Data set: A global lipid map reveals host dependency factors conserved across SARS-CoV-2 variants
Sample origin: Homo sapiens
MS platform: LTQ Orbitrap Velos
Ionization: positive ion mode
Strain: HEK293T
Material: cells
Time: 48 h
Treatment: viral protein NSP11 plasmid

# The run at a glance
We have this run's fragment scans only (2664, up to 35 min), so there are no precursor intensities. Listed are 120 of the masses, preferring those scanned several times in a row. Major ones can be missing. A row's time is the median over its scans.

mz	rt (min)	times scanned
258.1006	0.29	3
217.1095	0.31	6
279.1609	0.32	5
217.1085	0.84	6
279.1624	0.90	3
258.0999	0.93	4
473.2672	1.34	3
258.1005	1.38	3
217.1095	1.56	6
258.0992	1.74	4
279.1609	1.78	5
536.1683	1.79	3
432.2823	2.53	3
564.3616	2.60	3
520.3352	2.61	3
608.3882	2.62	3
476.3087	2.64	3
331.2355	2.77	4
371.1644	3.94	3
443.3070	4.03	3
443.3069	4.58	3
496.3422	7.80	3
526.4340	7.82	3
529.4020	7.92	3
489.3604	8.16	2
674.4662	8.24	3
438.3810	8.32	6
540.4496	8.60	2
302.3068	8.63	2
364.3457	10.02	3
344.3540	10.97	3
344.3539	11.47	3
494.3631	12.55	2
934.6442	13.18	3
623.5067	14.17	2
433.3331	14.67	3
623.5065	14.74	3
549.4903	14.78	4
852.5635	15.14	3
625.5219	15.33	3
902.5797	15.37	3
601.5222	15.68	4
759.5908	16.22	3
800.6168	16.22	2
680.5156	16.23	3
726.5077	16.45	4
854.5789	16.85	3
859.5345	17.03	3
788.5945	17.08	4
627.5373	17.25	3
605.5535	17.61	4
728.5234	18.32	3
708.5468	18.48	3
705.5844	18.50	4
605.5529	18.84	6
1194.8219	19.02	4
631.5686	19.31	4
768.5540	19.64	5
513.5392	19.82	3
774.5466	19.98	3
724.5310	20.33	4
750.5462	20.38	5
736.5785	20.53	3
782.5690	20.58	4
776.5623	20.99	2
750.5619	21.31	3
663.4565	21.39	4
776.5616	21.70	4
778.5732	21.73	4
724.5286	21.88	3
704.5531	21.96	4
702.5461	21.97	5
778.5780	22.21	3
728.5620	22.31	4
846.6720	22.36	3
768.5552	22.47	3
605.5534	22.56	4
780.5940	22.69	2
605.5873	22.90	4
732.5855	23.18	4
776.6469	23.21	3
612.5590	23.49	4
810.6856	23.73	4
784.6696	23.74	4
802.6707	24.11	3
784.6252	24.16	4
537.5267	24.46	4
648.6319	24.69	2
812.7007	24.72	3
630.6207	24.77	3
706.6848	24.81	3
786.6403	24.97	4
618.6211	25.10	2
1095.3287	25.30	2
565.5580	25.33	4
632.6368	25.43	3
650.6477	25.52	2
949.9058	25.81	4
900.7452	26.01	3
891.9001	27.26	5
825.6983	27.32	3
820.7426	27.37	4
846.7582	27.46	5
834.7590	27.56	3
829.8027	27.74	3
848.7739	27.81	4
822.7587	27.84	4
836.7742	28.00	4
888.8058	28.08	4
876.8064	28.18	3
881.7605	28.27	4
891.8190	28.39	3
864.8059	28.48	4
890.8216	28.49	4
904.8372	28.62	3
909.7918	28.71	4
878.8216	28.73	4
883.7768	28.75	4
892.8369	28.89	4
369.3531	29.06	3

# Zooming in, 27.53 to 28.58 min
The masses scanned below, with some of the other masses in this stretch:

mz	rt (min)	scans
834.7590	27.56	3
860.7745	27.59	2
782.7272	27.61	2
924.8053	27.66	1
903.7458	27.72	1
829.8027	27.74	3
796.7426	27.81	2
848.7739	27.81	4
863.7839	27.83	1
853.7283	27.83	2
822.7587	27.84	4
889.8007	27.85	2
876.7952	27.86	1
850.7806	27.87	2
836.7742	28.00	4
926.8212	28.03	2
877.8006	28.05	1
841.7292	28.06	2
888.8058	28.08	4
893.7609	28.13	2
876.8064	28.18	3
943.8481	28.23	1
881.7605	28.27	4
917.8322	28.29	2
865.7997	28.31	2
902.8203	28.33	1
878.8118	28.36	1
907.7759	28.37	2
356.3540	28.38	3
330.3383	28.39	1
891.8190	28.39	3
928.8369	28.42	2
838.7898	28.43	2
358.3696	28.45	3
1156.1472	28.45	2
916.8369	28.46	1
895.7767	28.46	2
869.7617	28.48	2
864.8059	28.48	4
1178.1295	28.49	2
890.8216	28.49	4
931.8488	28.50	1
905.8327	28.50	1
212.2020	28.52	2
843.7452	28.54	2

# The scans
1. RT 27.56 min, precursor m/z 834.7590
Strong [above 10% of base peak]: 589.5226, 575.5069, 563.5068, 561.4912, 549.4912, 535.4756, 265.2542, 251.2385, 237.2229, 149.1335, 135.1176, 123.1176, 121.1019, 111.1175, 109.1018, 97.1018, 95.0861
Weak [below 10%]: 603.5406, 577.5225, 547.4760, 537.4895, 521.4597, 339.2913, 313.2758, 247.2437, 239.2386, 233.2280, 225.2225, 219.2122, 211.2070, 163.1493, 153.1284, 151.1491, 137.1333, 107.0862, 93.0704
triacylglycerol; TG 49:2; C52H96O6; [M+NH4]+.
Fragment ions: 95.0861 C7H11+; 97.1018 C7H13+; 107.0862 C8H11+; 109.1018 C8H13+; 111.1175 C8H15+; 121.1019 C9H13+; 123.1176 C9H15+; 135.1176 C10H15+; 137.1333 C10H17+; 149.1335 C11H17+; 151.1491 C11H19+; 163.1493 C12H19+; 211.2070 C14H27O+; 219.2122 C16H27+; 225.2225 C15H29O+; 233.2280 C17H29+; 237.2229 C16H29O+; 239.2386 C16H31O+; 247.2437 C18H31+; 251.2385 C17H31O+; 265.2542 C18H33O+; 521.4597 C33H61O4+; 535.4756 C34H63O4+; 547.4760 C35H63O4+; 549.4912 C35H65O4+; 561.4912 C36H65O4+; 563.5068 C36H67O4+; 575.5069 C37H67O4+; 577.5225 C37H69O4+; 589.5226 C38H69O4+

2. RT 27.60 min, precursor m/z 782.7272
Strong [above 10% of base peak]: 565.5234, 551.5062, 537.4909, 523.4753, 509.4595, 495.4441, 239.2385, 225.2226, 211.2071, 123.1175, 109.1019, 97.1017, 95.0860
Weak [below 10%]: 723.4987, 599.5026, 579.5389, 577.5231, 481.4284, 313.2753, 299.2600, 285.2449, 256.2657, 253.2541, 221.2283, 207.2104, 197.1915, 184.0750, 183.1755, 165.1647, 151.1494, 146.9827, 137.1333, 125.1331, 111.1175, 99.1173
Level 3: TG 45:0 | C48H92O6 | [M+NH4]+.
Fragment ions: 95.0860 C7H11+; 97.1017 C7H13+; 109.1019 C8H13+; 111.1175 C8H15+; 123.1175 C9H15+; 137.1333 C10H17+; 211.2071 C14H27O+; 225.2226 C15H29O+; 239.2385 C16H31O+; 481.4284 C30H57O4+; 495.4441 C31H59O4+; 509.4595 C32H61O4+; 523.4753 C33H63O4+; 537.4909 C34H65O4+; 551.5062 C35H67O4+; 565.5234 C36H69O4+

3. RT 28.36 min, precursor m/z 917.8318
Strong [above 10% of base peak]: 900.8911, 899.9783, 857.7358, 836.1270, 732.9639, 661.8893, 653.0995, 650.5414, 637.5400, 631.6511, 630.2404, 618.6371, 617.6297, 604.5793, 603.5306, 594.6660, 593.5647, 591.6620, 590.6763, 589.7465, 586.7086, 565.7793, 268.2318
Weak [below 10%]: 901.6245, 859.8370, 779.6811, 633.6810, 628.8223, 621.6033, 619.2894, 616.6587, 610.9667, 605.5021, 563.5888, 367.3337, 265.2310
Ion formula probably C57H109N2O6+. This ion alone may not settle the call.

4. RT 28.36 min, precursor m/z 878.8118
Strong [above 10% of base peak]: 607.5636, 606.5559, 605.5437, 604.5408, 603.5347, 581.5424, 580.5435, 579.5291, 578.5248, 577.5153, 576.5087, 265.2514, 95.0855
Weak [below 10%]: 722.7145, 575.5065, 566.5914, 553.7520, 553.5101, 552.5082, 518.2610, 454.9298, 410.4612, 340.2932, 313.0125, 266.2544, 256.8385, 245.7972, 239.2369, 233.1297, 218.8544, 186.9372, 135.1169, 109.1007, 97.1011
Ion formula probably C55H106NO6+. What was isolated is the M+2 isotope of that ion.

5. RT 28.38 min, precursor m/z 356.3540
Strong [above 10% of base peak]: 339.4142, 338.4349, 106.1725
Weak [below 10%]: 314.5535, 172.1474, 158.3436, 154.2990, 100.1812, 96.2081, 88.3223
The ion is C22H46NO2+. This scan alone may not settle the call. Much of the strong signal is not assigned to this ion.

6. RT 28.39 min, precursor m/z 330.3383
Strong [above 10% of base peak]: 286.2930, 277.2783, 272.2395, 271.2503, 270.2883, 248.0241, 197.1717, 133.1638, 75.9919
The ion is C20H44NO2+. Much of the strong signal is not assigned to this ion.

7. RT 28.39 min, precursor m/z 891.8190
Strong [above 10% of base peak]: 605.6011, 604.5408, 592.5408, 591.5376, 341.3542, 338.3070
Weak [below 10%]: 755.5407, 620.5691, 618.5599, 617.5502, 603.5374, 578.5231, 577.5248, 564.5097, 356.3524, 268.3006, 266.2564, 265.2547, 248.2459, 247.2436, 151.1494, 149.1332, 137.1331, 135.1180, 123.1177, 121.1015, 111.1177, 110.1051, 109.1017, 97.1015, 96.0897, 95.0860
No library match. No confident formula. Low-mass fragments fit 109.1017 C8H13+, 97.1015 C7H13+, 95.0860 C7H11+.

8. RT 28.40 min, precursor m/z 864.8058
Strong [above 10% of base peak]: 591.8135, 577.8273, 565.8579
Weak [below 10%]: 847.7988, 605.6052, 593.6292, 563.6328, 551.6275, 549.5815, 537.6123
Ion formula probably C54H106NO6+. Much of the strong signal is not assigned to this ion.

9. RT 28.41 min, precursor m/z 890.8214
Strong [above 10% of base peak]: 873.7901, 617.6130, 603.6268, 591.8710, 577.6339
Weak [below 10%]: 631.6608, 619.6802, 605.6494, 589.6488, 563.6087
Ion formula probably C56H108NO6+. This scan alone may not settle the call. Much of the strong signal is not assigned to this ion.

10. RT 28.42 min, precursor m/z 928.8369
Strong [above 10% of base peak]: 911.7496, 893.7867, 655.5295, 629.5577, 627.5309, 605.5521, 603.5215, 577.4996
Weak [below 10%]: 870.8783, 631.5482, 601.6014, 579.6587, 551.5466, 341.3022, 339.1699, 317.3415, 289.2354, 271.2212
The ion is C59H110NO6+. This scan alone may not settle the call.

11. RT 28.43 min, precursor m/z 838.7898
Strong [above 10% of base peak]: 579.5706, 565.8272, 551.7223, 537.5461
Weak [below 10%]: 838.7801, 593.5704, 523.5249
Ion formula probably C52H104NO6+. Much of the strong signal is not assigned to this ion.

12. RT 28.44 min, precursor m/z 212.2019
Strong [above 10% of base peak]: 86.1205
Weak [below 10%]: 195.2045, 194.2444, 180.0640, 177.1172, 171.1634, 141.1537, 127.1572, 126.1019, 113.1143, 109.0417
Ion formula probably C13H26NO+. Much of the strong signal is not assigned to this ion.

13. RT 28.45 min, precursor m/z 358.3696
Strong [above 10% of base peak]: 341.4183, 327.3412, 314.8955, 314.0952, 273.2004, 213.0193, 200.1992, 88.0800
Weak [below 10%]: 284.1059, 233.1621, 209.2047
Ion formula probably C22H48NO2+. Much of the strong signal is not assigned to this ion.

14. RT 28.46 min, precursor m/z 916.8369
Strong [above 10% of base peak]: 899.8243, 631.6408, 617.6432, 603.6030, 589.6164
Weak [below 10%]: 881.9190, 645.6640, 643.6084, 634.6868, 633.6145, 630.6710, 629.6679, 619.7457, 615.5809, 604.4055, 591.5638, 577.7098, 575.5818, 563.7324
Ion formula probably C58H110NO6+.

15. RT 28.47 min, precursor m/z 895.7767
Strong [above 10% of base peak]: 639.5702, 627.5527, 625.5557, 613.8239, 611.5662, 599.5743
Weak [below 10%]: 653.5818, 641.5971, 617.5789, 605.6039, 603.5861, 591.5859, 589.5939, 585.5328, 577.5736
The ion is C56H104NaO6+. This scan alone may not settle the call.

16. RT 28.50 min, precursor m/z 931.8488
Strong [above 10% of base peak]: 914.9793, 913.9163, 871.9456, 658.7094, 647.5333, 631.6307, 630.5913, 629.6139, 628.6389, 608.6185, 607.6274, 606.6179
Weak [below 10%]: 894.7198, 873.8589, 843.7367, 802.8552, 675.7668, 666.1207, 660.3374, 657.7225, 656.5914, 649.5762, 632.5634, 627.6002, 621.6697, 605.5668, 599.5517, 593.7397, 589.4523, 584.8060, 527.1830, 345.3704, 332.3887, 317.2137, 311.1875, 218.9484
Ion formula probably C58H111N2O6+. This ion alone may not settle the call.

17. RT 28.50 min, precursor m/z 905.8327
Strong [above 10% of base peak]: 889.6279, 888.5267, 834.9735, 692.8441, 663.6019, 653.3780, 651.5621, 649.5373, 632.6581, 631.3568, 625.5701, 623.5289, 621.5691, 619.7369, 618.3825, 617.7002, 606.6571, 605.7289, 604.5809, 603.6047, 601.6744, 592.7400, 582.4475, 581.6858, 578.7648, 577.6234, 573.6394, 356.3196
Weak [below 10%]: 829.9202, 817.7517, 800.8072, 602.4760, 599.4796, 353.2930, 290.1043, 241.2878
Ion formula probably C56H109N2O6+. This ion alone may not settle the call.

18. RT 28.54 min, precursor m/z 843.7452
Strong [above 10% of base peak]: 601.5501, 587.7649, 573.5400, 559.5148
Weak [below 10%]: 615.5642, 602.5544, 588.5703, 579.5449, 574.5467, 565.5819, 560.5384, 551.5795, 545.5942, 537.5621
The ion is C52H100NaO6+. This scan alone may not settle the call. Much of the strong signal is not assigned to this ion.

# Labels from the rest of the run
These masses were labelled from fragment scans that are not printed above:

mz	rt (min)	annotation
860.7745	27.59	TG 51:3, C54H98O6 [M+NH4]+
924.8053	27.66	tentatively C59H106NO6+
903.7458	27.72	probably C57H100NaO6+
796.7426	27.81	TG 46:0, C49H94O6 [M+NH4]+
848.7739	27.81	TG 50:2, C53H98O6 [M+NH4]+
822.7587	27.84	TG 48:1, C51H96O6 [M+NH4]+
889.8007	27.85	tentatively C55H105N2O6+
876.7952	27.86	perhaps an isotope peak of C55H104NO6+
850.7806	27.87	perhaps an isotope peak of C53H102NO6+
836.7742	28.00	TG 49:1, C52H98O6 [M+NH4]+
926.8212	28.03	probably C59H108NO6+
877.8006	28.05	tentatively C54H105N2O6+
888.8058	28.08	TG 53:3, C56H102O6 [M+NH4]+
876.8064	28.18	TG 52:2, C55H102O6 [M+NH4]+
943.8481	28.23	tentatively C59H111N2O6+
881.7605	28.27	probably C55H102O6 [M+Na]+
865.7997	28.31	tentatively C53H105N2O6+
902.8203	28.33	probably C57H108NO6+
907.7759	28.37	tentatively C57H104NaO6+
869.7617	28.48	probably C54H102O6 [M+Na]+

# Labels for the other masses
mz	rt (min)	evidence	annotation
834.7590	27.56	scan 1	TG 49:2, C52H96O6 [M+NH4]+
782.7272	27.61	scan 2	TG 45:0, C48H92O6 [M+NH4]+
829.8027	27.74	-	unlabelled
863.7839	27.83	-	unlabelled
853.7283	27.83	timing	probably [M+Na]+ of the molecule that gives 848.7739 (TG 50:2)
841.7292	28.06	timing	probably [M+Na]+ of the molecule that gives 836.7742 (TG 49:1)
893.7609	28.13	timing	probably [M+Na]+ of the molecule that gives 888.8058 (TG 53:3)
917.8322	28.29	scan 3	tentatively C57H109N2O6+
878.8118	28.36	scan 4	perhaps an isotope peak of C55H106NO6+
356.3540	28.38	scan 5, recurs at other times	probably C22H46NO2+ (the spectrum may be mixed) (perhaps background, or a peak's tail)
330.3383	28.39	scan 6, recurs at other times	probably C20H44NO2+ (the spectrum may be mixed) (perhaps background, or a peak's tail)
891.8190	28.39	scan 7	unlabelled
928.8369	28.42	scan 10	probably C59H110NO6+
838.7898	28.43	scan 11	tentatively C52H104NO6+ (the spectrum may be mixed)
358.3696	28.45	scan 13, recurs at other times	tentatively C22H48NO2+ (the spectrum may be mixed) (perhaps background, or a peak's tail)
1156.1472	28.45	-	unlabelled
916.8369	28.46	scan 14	tentatively C58H110NO6+
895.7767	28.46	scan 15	probably C56H104NaO6+
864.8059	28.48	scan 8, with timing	probably [M+NH4]+ of the molecule that gives 869.7617 (C54H102O6)
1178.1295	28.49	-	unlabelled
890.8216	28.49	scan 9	tentatively C56H108NO6+ (the spectrum may be mixed)
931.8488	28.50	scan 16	tentatively C58H111N2O6+
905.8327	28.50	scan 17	tentatively C56H109N2O6+
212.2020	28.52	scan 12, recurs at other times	tentatively C13H26NO+ (the spectrum may be mixed) (perhaps background, or a peak's tail)
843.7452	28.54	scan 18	probably C52H100NaO6+ (the spectrum may be mixed)

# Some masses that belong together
- At 27.81 min, 2 masses probably come from one molecule, TG 50:2 (C53H98O6): 848.7739 [M+NH4]+ and 853.7283 [M+Na]+.
- At 28.00 min, 2 masses probably come from one molecule, TG 49:1 (C52H98O6): 836.7742 [M+NH4]+ and 841.7292 [M+Na]+.
- At 28.08 min, 2 masses probably come from one molecule, TG 53:3 (C56H102O6): 888.8058 [M+NH4]+ and 893.7609 [M+Na]+.
- At 28.48 min, 2 masses probably come from one molecule, C54H102O6: 869.7617 [M+Na]+ and 864.8059 [M+NH4]+.